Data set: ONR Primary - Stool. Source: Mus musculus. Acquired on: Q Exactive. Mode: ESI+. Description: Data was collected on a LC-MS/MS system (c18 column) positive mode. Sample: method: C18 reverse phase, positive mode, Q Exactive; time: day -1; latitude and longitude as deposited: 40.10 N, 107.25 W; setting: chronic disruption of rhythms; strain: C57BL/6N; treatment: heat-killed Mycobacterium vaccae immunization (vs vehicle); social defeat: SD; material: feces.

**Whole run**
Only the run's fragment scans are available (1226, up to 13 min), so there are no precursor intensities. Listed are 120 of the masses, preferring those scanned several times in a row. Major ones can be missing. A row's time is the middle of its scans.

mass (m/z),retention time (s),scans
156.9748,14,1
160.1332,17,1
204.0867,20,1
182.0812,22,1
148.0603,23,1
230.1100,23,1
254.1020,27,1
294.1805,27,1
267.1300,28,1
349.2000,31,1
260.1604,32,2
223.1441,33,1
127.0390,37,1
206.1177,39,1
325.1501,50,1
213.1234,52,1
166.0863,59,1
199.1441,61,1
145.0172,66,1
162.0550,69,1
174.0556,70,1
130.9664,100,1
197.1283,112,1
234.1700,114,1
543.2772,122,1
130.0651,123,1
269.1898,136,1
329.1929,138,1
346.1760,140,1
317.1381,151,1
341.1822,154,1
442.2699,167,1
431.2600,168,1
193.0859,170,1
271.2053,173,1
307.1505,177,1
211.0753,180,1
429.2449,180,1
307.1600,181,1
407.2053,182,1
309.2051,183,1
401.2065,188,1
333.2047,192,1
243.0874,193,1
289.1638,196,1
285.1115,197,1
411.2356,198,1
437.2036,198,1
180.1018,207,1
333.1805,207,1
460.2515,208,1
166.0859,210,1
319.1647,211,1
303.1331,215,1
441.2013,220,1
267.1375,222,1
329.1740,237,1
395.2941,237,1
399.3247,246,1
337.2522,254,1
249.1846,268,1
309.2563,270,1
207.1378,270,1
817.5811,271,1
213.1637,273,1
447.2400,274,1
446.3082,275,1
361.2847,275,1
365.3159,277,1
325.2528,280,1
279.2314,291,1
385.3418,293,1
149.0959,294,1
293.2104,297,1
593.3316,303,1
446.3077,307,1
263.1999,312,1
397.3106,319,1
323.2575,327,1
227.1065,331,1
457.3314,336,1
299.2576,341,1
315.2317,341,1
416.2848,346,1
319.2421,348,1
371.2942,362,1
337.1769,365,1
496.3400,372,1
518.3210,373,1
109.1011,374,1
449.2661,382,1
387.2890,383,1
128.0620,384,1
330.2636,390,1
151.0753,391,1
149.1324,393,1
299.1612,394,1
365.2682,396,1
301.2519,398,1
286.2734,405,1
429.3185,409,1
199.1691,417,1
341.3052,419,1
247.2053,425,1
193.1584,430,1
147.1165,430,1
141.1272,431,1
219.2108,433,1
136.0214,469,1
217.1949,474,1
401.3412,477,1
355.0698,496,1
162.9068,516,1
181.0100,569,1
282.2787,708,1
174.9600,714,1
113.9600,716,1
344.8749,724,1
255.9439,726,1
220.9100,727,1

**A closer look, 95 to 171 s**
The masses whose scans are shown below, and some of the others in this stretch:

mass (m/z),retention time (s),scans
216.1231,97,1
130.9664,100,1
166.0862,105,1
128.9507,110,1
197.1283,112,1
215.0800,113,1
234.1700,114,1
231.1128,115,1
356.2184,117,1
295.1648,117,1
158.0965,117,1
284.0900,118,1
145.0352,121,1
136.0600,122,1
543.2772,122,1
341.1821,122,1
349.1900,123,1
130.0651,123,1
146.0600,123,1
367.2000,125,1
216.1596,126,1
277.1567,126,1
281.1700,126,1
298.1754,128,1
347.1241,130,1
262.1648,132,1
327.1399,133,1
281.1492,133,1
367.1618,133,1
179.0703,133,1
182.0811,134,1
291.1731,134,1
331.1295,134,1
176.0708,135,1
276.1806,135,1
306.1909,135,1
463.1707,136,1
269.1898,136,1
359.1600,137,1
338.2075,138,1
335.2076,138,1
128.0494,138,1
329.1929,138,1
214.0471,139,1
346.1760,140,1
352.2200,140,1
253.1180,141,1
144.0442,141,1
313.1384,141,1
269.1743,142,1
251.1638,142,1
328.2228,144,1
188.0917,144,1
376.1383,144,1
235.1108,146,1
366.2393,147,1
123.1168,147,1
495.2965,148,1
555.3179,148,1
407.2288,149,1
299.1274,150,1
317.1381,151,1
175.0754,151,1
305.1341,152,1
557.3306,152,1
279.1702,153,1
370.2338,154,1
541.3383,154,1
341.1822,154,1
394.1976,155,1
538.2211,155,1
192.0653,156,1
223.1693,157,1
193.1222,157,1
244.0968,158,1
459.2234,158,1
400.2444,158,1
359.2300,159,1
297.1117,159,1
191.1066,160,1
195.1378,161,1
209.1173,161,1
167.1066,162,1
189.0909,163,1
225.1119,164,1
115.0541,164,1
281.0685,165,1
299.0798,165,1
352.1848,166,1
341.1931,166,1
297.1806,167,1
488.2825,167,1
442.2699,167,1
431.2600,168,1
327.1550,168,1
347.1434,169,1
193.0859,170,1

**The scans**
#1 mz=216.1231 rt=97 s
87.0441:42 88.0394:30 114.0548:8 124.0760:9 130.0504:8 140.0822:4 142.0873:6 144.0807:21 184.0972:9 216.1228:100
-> Composition C10H18NO4+; not identified further. Confidence 0.97. Class: Carboxylic acids and derivatives.
Annotated peaks:
216.1228 = C10H18NO4+ (precursor)
184.0972 = C9H14NO3+ (CH4O lost)
144.0807 = C10H10N+
142.0873 = C7H12NO2+ (C3H6O2 lost)
130.0504 = C5H8NO3+ (C5H10O lost)
124.0760 = C7H10NO+ (C3H8O3 lost)
114.0548 = C5H8NO2+
88.0394 = C3H6NO2+
87.0441 = C4H7O2+

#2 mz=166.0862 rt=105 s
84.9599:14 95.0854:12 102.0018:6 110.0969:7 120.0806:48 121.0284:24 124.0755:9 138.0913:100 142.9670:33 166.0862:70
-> Composition C9H12NO2+; not identified further. Confidence 0.99.
Annotated peaks:
166.0862 = C9H12NO2+ (precursor)
138.0913 = C8H12NO+ (CO lost)
124.0755 = C7H10NO+ (C2H2O lost)
121.0284 = C7H5O2+ (C2H7N lost)
120.0806 = C8H10N+ (CH2O2 lost)
110.0969 = C7H12N+ (C2O2 lost)
95.0854 = C7H11+ (C2HNO2 lost)

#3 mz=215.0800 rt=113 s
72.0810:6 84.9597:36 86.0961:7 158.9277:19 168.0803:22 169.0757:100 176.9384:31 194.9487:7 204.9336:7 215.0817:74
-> Best ion formula, uncertain: C12H11N2O2+.

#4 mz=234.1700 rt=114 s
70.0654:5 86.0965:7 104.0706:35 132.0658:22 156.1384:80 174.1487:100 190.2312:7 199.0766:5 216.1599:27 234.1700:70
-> Likely formula C11H23NO4 ([M+H]+, ion C11H24NO4+). Confidence 0.95.
Ranked candidates for C11H23NO4 [M+H]+:
CCCCCC(O)C(CC(=O)O)NCCO (in silico) (0.10)
not listed (0.90)
Annotated peaks:
234.1700 = C11H24NO4+ (precursor)
216.1599 = C11H22NO3+ (H2O lost)
174.1487 = C9H20NO2+ (C2H4O2 lost)
156.1384 = C9H18NO+ (C2H6O3 lost)
132.0658 = C5H10NO3+
104.0706 = C4H10NO2+
86.0965 = C5H12N+
70.0654 = C4H8N+

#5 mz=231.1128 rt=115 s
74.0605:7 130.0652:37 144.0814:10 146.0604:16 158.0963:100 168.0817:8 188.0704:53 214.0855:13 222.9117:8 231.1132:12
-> Putatively Tetrahydroharman-3-carboxylic acid (C13H14N2O2, [M+H]+): CC1NC(C(=O)O)Cc2c1[nH]c1ccccc21 A positional isomer or stereoisomer could give the same spectrum. Compound class: Harmala alkaloids.
Annotated peaks:
231.1132 = C13H15N2O2+ (precursor)
214.0855 = C13H12NO2+ (NH3 lost)
188.0704 = C11H10NO2+ (C2H5N lost)
168.0817 = C12H10N+ (CH5NO2 lost)
158.0963 = C11H12N+ (C2H3NO2 lost)
146.0604 = C9H8NO+ (C4H7NO lost)
144.0814 = C10H10N+ (C3H5NO2 lost)
130.0652 = C9H8N+ indolylmethyl (quinolinium)

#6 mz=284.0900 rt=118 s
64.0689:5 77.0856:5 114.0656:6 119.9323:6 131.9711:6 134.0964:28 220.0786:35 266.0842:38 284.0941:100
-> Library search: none. No formula scored well. Low-mass fragments fit 134.0964 C9H12N+, 114.0656 C4H8N3O+.

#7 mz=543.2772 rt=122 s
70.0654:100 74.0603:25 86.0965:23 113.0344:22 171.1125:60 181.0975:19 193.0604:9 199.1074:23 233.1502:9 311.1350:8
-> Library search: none. No formula scored well. Low-mass fragments fit 113.0344 C4H5N2O2+, 86.0965 C5H12N+, 74.0603 C3H8NO+, 70.0654 C4H8N+. Often a marker: 86.0965 (leucine or isoleucine immonium), 70.0654 (proline immonium); isomers are possible.

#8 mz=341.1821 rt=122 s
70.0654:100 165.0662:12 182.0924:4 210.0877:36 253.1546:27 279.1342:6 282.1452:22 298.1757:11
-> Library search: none. Candidate ion formulas, none certain: C15H25N4O5+, score 0.57. If right, neutral C15H24N4O5, [M+H]+. Assuming C15H25N4O5+: assigned ions: 298.1757 C14H24N3O4+, 282.1452 C13H20N3O4+, 279.1342 C14H19N2O4+, 253.1546 C13H21N2O3+, 210.0877 C9H12N3O3+, 182.0924 C8H12N3O2+, 165.0662 C8H9N2O2+, 70.0654 C4H8N+. Mass differences fit HNCO to 298.1757.

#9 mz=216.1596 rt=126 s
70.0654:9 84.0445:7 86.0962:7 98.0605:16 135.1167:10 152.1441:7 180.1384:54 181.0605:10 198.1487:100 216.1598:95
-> Likely formula C11H21NO3 ([M+H]+, ion C11H22NO3+). Confidence 0.89.
Annotated peaks:
216.1598 = C11H22NO3+ (precursor)
198.1487 = C11H20NO2+ (H2O lost)
180.1384 = C11H18NO+ (2 H2O lost)
152.1441 = C10H18N+ (CH2O2 + H2O lost)
135.1167 = C10H15+
98.0605 = C5H8NO+
86.0962 = C5H12N+
84.0445 = C4H6NO+
70.0654 = C4H8N+

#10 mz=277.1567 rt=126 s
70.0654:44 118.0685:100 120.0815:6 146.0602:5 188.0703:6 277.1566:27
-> Likely formula C12H24N2O3S ([M+H]+, ion C12H25N2O3S+). Confidence 0.99. Class: Carboxylic acids and derivatives.
Annotated peaks:
277.1566 = C12H25N2O3S+ (precursor)
146.0602 = C9H8NO+
120.0815 = C8H10N+
118.0685 = C5H12NS+
70.0654 = C4H8N+

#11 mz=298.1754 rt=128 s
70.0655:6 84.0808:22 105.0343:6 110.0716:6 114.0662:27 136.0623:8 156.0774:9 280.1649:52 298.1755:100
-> Composition C14H24N3O4+; not identified further. Confidence 0.97.
Annotated peaks:
298.1755 = C14H24N3O4+ (precursor)
280.1649 = C14H22N3O3+ (H2O lost)
156.0774 = C6H10N3O2+
136.0623 = C7H8N2O+•
114.0662 = C4H8N3O+
110.0716 = C5H8N3+
105.0343 = C7H5O+
84.0808 = C5H10N+
70.0655 = C4H8N+

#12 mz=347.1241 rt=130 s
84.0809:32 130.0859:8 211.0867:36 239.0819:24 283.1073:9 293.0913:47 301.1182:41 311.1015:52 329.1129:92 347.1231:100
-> Likely formula C17H18N2O6 ([M+H]+, ion C17H19N2O6+). Confidence 0.97. Class: Harmala alkaloids.
Ranked candidates for C17H18N2O6 [M+H]+:
O=C(O)c1cc2c([nH]c3ccccc32)c(C(O)CC(O)C(O)CO)n1 (in silico) (0.13)
O=C(O)C(O)CC(O)C(O)C(O)c1nccc2c1[nH]c1ccccc12 (in silico) (0.04)
not listed (0.83)
Annotated peaks:
347.1231 = C17H19N2O6+ (precursor)
329.1129 = C17H17N2O5+ (H2O lost)
311.1015 = C17H15N2O4+ (2 H2O lost)
301.1182 = C16H17N2O4+ (CH2O2 lost)
293.0913 = C17H13N2O3+ (3 H2O lost)
283.1073 = C16H15N2O3+ (CH2O2 + H2O lost)
239.0819 = C14H11N2O2+
211.0867 = C13H11N2O+
130.0859 = C6H12NO2+
84.0809 = C5H10N+

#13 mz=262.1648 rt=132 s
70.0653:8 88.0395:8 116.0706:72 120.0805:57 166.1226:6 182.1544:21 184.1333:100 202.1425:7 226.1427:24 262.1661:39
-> Likely formula C12H23NO5 ([M+H]+, ion C12H24NO5+). Confidence 0.99.
Annotated peaks:
262.1661 = C12H24NO5+ (precursor)
184.1333 = C10H18NO2+ (C2H6O3 lost)
182.1544 = C11H20NO+ (CH4O4 lost)
166.1226 = C10H16NO+
120.0805 = C8H10N+
116.0706 = C5H10NO2+
88.0395 = C3H6NO2+
70.0653 = C4H8N+

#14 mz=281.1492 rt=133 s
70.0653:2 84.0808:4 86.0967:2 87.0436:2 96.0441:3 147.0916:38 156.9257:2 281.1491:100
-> Composition C14H21N2O4+; not identified further. Confidence 0.95.
Annotated peaks:
281.1491 = C14H21N2O4+ (precursor)
147.0916 = C9H11N2+
96.0441 = C5H6NO+
87.0436 = C4H7O2+
86.0967 = C5H12N+
84.0808 = C5H10N+
70.0653 = C4H8N+

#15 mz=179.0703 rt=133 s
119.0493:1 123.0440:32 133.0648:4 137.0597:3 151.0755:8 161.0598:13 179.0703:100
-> Likely formula C10H10O3 ([M+H]+, ion C10H11O3+). Confidence 0.94.
Ranked candidates for C10H10O3 [M+H]+:
5,6-dihydroxy-2-methyl-2,3-dihydroinden-1-one, CC1Cc2cc(O)c(O)cc2C1=O (0.18)
3-(3,4-dihydroxyphenyl)-2-methylprop-2-enal, CC(C=O)=Cc1ccc(O)c(O)c1 (0.04)
6,7-dihydroxy-3,4-dihydro-2H-naphthalen-1-one, O=C1CCCc2cc(O)c(O)cc21 (0.03)
not listed (0.75)
Annotated peaks:
179.0703 = C10H11O3+ (precursor)
161.0598 = C10H9O2+ (H2O lost)
151.0755 = C9H11O2+ (CO lost)
137.0597 = C8H9O2+ (C2H2O lost)
133.0648 = C9H9O+ (CH2O2 lost)
123.0440 = C7H7O2+ (C3H4O lost)
119.0493 = C8H7O+ (C2H4O2 lost)

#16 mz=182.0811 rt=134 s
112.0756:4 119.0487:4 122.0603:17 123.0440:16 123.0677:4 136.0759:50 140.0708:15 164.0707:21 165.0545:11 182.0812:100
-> Likely formula C9H11NO3 ([M+H]+, ion C9H12NO3+). Confidence 0.93.
Annotated peaks:
182.0812 = C9H12NO3+ (precursor)
165.0545 = C9H9O3+ (NH3 lost)
164.0707 = C9H10NO2+ (H2O lost)
140.0708 = C7H10NO2+ (C2H2O lost)
136.0759 = C8H10NO+ (CH2O2 lost)
123.0440 = C7H7O2+ (C2H5NO lost)
122.0603 = C7H8NO+ (C2H4O2 lost)
119.0487 = C8H7O+ (CH5NO2 lost)
112.0756 = C6H10NO+ (C3H2O2 lost)

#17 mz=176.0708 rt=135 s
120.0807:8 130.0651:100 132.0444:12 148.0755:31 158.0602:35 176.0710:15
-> Likely formula C10H9NO2 ([M+H]+, ion C10H10NO2+). Confidence 0.93.
Annotated peaks:
176.0710 = C10H10NO2+ (precursor)
158.0602 = C10H8NO+ (H2O lost)
148.0755 = C9H10NO+ (CO lost)
132.0444 = C8H6NO+ (C2H4O lost)
130.0651 = C9H8N+ (CH2O2 lost)
120.0807 = C8H10N+ (C2O2 lost)

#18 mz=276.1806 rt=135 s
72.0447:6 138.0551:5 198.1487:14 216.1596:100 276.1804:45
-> Likely formula C13H25NO5 ([M+H]+, ion C13H26NO5+). Confidence 0.96.
Annotated peaks:
276.1804 = C13H26NO5+ (precursor)
216.1596 = C11H22NO3+ (C2H4O2 lost)
198.1487 = C11H20NO2+ (C2H6O3 lost)
138.0551 = C7H8NO2+
72.0447 = C3H6NO+

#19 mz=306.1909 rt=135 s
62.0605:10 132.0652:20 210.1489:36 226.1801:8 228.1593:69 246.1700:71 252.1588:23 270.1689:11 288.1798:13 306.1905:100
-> Likely formula C14H27NO6 ([M+H]+, ion C14H28NO6+). Confidence 0.99.
Annotated peaks:
306.1905 = C14H28NO6+ (precursor)
288.1798 = C14H26NO5+ (H2O lost)
270.1689 = C14H24NO4+ (2 H2O lost)
252.1588 = C14H22NO3+ (3 H2O lost)
246.1700 = C12H24NO4+ (C2H4O2 lost)
228.1593 = C12H22NO3+ (C2H6O3 lost)
226.1801 = C13H24NO2+ (CH4O4 lost)
210.1489 = C12H20NO2+
132.0652 = C5H10NO3+
62.0605 = C2H8NO+

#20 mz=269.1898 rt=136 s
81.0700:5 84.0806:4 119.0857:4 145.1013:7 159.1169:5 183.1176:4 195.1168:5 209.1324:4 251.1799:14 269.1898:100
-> Formula only (level 4): ion C19H25O+; adduct uncertain.
Annotated peaks:
269.1898 = C19H25O+ (precursor)
251.1799 = C19H23+ (H2O lost)
209.1324 = C16H17+ (C3H8O lost)
195.1168 = C15H15+ (C4H10O lost)
183.1176 = C14H15+ (C5H10O lost)
159.1169 = C12H15+
145.1013 = C11H13+
119.0857 = C9H11+
81.0700 = C6H9+

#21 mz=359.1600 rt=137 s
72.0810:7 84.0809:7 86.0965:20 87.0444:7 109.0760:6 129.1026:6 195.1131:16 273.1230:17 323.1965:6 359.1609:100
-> Ion C19H23N2O5+; neutral C19H22N2O5, RDBE 10; structure open.
Annotated peaks:
359.1609 = C19H23N2O5+ (precursor)
273.1230 = C15H17N2O3+ (C4H6O2 lost)
195.1131 = C10H15N2O2+
129.1026 = C6H13N2O+
109.0760 = C6H9N2+
87.0444 = C4H7O2+
86.0965 = C5H12N+
84.0809 = C5H10N+
72.0810 = C4H10N+

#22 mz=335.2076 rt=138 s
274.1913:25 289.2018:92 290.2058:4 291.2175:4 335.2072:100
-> C17H27N4O3+ fits the precursor's mass; [M+H]+ of C17H26N4O3. Structure not assigned.
Annotated peaks:
335.2072 = C17H27N4O3+ (precursor)
291.2175 = C16H27N4O+ (CO2 lost)
289.2018 = C16H25N4O+ (CH2O2 lost)
274.1913 = C16H24N3O+ (CH3NO2 lost)

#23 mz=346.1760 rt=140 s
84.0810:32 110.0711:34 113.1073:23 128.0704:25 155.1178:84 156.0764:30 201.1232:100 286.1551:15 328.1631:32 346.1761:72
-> Best ion formula, uncertain: C18H24N3O4+. Confidence 0.70.
Ranked candidates for C18H23N3O4 [M+H]+:
CC(=O)NC(CCCCNCC(=O)c1c[nH]c2ccccc12)C(=O)O (in silico) (0.16)
not listed (0.84)
Annotated peaks:
346.1761 = C18H24N3O4+ (precursor)
286.1551 = C16H20N3O2+ (C2H4O2 lost)
201.1232 = C9H17N2O3+
156.0764 = C6H10N3O2+
155.1178 = C8H15N2O+
128.0704 = C6H10NO2+
113.1073 = C6H13N2+
110.0711 = C5H8N3+
84.0810 = C5H10N+

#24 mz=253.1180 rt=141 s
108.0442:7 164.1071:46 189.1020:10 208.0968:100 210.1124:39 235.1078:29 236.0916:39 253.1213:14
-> Likely formula C12H16N2O4 ([M+H]+, ion C12H17N2O4+). Confidence 0.87.
Annotated peaks:
253.1213 = C12H17N2O4+ (precursor)
236.0916 = C12H14NO4+ (NH3 lost)
235.1078 = C12H15N2O3+ (H2O lost)
210.1124 = C11H16NO3+ (HNCO lost)
208.0968 = C11H14NO3+ (CH3NO lost)
189.1020 = C11H13N2O+ (CH2O2 + H2O lost)
164.1071 = C10H14NO+ (C2H3NO3 lost)
108.0442 = C6H6NO+

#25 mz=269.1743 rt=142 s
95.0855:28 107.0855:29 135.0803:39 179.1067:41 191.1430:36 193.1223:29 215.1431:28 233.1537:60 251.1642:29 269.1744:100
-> Likely formula C15H24O4 ([M+H]+, ion C15H25O4+). Confidence 0.89.
Ranked candidates for C15H24O4 [M+H]+:
Deoxydihydro-artemisinin, CC1CCC2C(C)C(O)OC3OC4(C)CCC1C32O4 (0.10)
CC1CCC2C(C)COC3OC4(C)CCC1C32OO4 (0.03)
not listed (0.87)
Annotated peaks:
269.1744 = C15H25O4+ (precursor)
251.1642 = C15H23O3+ (H2O lost)
233.1537 = C15H21O2+ (2 H2O lost)
215.1431 = C15H19O+ (3 H2O lost)
193.1223 = C12H17O2+ (C3H8O2 lost)
191.1430 = C13H19O+ (C2H6O3 lost)
179.1067 = C11H15O2+ (C4H10O2 lost)
135.0803 = C9H11O+
107.0855 = C8H11+
95.0855 = C7H11+

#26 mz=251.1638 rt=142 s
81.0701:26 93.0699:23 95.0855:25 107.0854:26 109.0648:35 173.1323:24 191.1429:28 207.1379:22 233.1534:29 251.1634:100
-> Comes out with scan 25, and together they fit one molecule, C15H24O4, as [M+H]+ there and [M+H-H2O]+ here. The ion is then C15H23O3+.
Annotated peaks:
251.1634 = C15H23O3+ (precursor)
233.1534 = C15H21O2+ (H2O lost)
207.1379 = C13H19O2+ (C2H4O lost)
191.1429 = C13H19O+ (C2H4O2 lost)
173.1323 = C13H17+ (C2H6O3 lost)
109.0648 = C7H9O+
107.0854 = C8H11+
95.0855 = C7H11+
93.0699 = C7H9+
81.0701 = C6H9+

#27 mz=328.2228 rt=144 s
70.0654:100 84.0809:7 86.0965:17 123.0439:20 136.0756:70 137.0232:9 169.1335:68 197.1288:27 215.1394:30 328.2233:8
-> Likely formula C16H29N3O4 ([M+H]+, ion C16H30N3O4+). Confidence 0.97.
Ranked candidates for C16H29N3O4 [M+H]+:
Pro-Val-Ile, CCC(C)C(NC(=O)C(NC(=O)C1CCCN1)C(C)C)C(=O)O (0.08)
Diprotin B, CC(C)CC(NC(=O)C1CCCN1C(=O)C(N)C(C)C)C(=O)O (0.05)
not listed (0.87)
Annotated peaks:
328.2233 = C16H30N3O4+ (precursor)
215.1394 = C10H19N2O3+
197.1288 = C10H17N2O2+
169.1335 = C9H17N2O+
137.0232 = C7H5O3+
136.0756 = C8H10NO+
123.0439 = C7H7O2+
86.0965 = C5H12N+
84.0809 = C5H10N+
70.0654 = C4H8N+

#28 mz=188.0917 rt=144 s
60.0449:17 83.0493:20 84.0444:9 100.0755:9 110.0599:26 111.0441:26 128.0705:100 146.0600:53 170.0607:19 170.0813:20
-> Composition C8H14NO4+; not identified further. Confidence 1.00.
Annotated peaks:
170.0813 = C8H12NO3+ (H2O lost)
128.0705 = C6H10NO2+ (C2H4O2 lost)
111.0441 = C6H7O2+ (C2H7NO2 lost)
110.0599 = C6H8NO+ (C2H6O3 lost)
100.0755 = C5H10NO+ (C3H4O3 lost)
84.0444 = C4H6NO+
83.0493 = C5H7O+
60.0449 = C2H6NO+

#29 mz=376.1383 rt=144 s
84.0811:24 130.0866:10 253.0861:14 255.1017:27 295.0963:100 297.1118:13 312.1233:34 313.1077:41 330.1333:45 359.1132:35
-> Composition C19H22NO7+; not identified further. Confidence 0.98.
Annotated peaks:
359.1132 = C19H19O7+ (NH3 lost)
330.1333 = C18H20NO5+ (CH2O2 lost)
313.1077 = C18H17O5+ (CH5NO2 lost)
312.1233 = C18H18NO4+ (CH2O2 + H2O lost)
297.1118 = C18H17O4+ (CH5NO3 lost)
295.0963 = C18H15O4+
255.1017 = C16H15O3+
253.0861 = C16H13O3+
130.0866 = C6H12NO2+
84.0811 = C5H10N+

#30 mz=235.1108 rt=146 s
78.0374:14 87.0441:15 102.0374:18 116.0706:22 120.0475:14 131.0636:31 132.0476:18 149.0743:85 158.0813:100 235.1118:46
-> Likely formula C9H18N2O3S ([M+H]+, ion C9H19N2O3S+). Confidence 0.92.
Ranked candidates for C9H18N2O3S [M+H]+:
CC(O)CC(=O)NCCC(=O)NCCS (in silico) (0.13)
not listed (0.87)
Annotated peaks:
235.1118 = C9H19N2O3S+ (precursor)
158.0813 = C7H12NO3+ (C2H7NS lost)
149.0743 = C5H13N2OS+ (C4H6O2 lost)
132.0476 = C5H10NOS+
131.0636 = C5H11N2S+
120.0475 = C4H10NOS+
116.0706 = C5H10NO2+
102.0374 = C4H8NS+
87.0441 = C4H7O2+
78.0374 = C2H8NS+

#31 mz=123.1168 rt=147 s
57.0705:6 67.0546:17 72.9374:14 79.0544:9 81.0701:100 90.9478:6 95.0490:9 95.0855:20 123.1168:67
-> Composition C9H15+; not identified further. Confidence 1.00.
Annotated peaks:
123.1168 = C9H15+ (precursor)
95.0855 = C7H11+ (C2H4 lost)
81.0701 = C6H9+ (C3H6 lost)
79.0544 = C6H7+ (C3H8 lost)
67.0546 = C5H7+ (C4H8 lost)
57.0705 = C4H9+ (C5H6 lost)

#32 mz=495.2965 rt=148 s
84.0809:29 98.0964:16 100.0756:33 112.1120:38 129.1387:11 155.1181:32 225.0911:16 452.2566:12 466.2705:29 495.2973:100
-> Likely formula C28H38N4O4 ([M+H]+, ion C28H39N4O4+). Confidence 0.96. Class: Macrolactams.
Ranked candidates for C28H38N4O4 [M+H]+:
O=C1CC2NCCCNCCCCN(CCCN1)C(=O)CCc1ccc(O)c(c1)Oc1ccc2cc1 (in silico) (0.17)
O=C1CC2NCCCNCCCCN(CCCN1)C(=O)C(Cc1ccc(O)cc1)c1cc2ccc1O (in silico) (0.03)
not listed (0.80)
Annotated peaks:
495.2973 = C28H39N4O4+ (precursor)
466.2705 = C27H36N3O4+ (CH3N lost)
225.0911 = C15H13O2+
155.1181 = C8H15N2O+
129.1387 = C7H17N2+
112.1120 = C7H14N+
100.0756 = C5H10NO+
98.0964 = C6H12N+
84.0809 = C5H10N+

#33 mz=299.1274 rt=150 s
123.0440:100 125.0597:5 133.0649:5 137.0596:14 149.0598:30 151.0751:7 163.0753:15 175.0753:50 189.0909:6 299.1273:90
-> Composition C18H19O4+; not identified further. Confidence 1.00.
Annotated peaks:
299.1273 = C18H19O4+ (precursor)
189.0909 = C12H13O2+
175.0753 = C11H11O2+
163.0753 = C10H11O2+
151.0751 = C9H11O2+
149.0598 = C9H9O2+
137.0596 = C8H9O2+
133.0649 = C9H9O+
125.0597 = C7H9O2+
123.0440 = C7H7O2+

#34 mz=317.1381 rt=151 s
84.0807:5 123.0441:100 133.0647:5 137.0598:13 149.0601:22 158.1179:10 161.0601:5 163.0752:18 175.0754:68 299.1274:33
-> Composition C18H21O5+; not identified further. Confidence 1.00.
Annotated peaks:
299.1274 = C18H19O4+ (H2O lost)
175.0754 = C11H11O2+
163.0752 = C10H11O2+
161.0601 = C10H9O2+
149.0601 = C9H9O2+
137.0598 = C8H9O2+
133.0647 = C9H9O+
123.0441 = C7H7O2+

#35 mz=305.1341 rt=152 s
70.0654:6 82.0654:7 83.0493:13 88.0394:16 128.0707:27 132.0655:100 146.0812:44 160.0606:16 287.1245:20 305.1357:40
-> Likely formula C12H20N2O7 ([M+H]+, ion C12H21N2O7+). Confidence 0.86.
Annotated peaks:
305.1357 = C12H21N2O7+ (precursor)
287.1245 = C12H19N2O6+ (H2O lost)
160.0606 = C6H10NO4+
146.0812 = C6H12NO3+
132.0655 = C5H10NO3+
128.0707 = C6H10NO2+
88.0394 = C3H6NO2+
83.0493 = C5H7O+
82.0654 = C5H8N+
70.0654 = C4H8N+

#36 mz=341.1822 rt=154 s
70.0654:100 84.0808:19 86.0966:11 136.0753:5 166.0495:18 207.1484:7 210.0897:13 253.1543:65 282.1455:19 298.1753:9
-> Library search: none. Candidate ion formulas, none certain: C15H25N4O5+, score 0.22. Low-mass fragments fit 86.0966 C5H12N+, 84.0808 C5H10N+, 70.0654 C4H8N+. Often a marker: 84.0808 (lysine or pipecolate immonium), 70.0654 (proline immonium); isomers are possible.

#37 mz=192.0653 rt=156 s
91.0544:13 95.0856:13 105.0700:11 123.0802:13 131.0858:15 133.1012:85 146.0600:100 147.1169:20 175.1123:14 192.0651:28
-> Likely formula C10H9NO3 ([M+H]+, ion C10H10NO3+).

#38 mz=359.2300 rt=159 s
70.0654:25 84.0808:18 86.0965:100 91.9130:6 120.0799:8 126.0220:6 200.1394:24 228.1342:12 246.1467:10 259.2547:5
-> Likely formula C16H30N4O5 ([M+H]+, ion C16H31N4O5+). Confidence 0.95.
Annotated peaks:
228.1342 = C10H18N3O3+
200.1394 = C9H18N3O2+
120.0799 = C8H10N+
86.0965 = C5H12N+
84.0808 = C5H10N+
70.0654 = C4H8N+

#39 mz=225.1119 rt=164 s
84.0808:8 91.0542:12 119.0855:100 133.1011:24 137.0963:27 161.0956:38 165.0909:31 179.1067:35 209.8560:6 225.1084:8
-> Composition C12H17O4+; not identified further. Confidence 1.00.
Annotated peaks:
179.1067 = C11H15O2+ (CH2O2 lost)
165.0909 = C10H13O2+ (C2H4O2 lost)
161.0956 = C11H13O+ (CH2O2 + H2O lost)
137.0963 = C9H13O+ (C3H4O3 lost)
133.1011 = C10H13+ (C2H4O4 lost)
119.0855 = C9H11+
91.0542 = C7H7+

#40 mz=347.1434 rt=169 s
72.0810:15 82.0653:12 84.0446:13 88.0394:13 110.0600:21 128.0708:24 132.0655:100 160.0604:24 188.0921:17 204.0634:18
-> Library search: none. Candidate ion formulas, none certain: C14H23N2O8+, score 0.23. Low-mass fragments fit 132.0655 C5H10NO3+, 128.0708 C6H10NO2+, 110.0600 C6H8NO+, 88.0394 C3H6NO2+, 84.0446 C4H6NO+, 82.0653 C5H8N+, 72.0810 C4H10N+.

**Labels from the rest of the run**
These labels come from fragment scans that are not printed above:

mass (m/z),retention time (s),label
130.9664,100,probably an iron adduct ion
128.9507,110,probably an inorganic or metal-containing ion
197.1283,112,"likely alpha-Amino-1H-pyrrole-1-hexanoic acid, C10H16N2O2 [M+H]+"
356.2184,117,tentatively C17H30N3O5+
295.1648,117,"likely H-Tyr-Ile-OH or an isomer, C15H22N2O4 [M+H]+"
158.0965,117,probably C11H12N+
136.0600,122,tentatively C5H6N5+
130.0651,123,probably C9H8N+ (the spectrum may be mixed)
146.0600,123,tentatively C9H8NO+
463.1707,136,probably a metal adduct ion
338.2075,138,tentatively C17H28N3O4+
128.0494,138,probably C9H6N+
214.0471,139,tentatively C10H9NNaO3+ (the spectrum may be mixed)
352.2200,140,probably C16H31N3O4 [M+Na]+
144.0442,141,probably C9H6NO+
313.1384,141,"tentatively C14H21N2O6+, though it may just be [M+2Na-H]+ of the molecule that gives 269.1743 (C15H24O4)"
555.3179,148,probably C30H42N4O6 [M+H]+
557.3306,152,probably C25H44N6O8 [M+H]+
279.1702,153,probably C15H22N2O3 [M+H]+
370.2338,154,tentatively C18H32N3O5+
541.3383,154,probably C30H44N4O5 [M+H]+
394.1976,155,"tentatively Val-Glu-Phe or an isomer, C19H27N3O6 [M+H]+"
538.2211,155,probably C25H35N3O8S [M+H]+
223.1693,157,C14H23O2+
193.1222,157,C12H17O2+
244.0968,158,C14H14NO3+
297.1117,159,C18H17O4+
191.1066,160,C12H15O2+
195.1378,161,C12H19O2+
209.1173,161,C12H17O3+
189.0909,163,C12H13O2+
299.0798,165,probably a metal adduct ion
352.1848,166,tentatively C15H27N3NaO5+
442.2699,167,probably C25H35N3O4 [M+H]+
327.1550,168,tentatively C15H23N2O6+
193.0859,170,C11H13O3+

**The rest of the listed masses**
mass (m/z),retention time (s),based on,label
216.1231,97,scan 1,C10H18NO4+
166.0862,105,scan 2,C9H12NO2+
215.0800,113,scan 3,tentatively C12H11N2O2+
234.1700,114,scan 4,probably C11H23NO4 [M+H]+
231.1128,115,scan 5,"putatively Tetrahydroharman-3-carboxylic acid, C13H14N2O2 [M+H]+"
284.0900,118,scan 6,unlabelled
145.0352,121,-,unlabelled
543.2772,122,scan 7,unlabelled
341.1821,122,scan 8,unlabelled
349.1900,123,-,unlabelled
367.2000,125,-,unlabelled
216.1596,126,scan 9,probably C11H21NO3 [M+H]+
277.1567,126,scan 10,probably C12H24N2O3S [M+H]+
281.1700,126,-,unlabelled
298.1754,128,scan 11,C14H24N3O4+
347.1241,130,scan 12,probably C17H18N2O6 [M+H]+
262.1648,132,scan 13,probably C12H23NO5 [M+H]+
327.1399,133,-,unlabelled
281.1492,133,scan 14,C14H21N2O4+
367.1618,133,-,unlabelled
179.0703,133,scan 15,probably C10H10O3 [M+H]+
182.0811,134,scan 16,probably C9H11NO3 [M+H]+
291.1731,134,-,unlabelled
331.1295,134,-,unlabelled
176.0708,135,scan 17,probably C10H9NO2 [M+H]+
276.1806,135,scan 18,probably C13H25NO5 [M+H]+
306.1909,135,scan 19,probably C14H27NO6 [M+H]+
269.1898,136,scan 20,C19H25O+
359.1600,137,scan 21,C19H23N2O5+
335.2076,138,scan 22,probably C17H26N4O3 [M+H]+
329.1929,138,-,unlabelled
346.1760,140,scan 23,tentatively C18H24N3O4+
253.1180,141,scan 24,probably C12H16N2O4 [M+H]+
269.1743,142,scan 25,probably C15H24O4 [M+H]+
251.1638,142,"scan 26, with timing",probably [M+H-H2O]+ of the molecule that gives 269.1743 (C15H24O4)
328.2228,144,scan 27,probably C16H29N3O4 [M+H]+
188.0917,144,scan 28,C8H14NO4+
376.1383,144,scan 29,C19H22NO7+
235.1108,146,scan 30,probably C9H18N2O3S [M+H]+
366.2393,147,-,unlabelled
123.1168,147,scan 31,C9H15+
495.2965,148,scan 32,probably C28H38N4O4 [M+H]+
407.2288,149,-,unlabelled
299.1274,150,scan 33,C18H19O4+
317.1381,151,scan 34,C18H21O5+
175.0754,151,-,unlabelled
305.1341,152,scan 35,probably C12H20N2O7 [M+H]+
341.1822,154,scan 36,unlabelled
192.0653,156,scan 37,probably C10H9NO3 [M+H]+
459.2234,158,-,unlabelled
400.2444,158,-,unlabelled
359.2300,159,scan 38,probably C16H30N4O5 [M+H]+
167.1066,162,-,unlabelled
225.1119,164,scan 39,C12H17O4+
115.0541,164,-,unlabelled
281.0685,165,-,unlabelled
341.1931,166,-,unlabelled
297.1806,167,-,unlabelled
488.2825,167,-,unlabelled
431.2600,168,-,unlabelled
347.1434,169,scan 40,unlabelled

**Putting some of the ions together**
- At 142 s, 2 masses probably come from one molecule, C15H24O4: 269.1743 [M+H]+ and 251.1638 [M+H-H2O]+.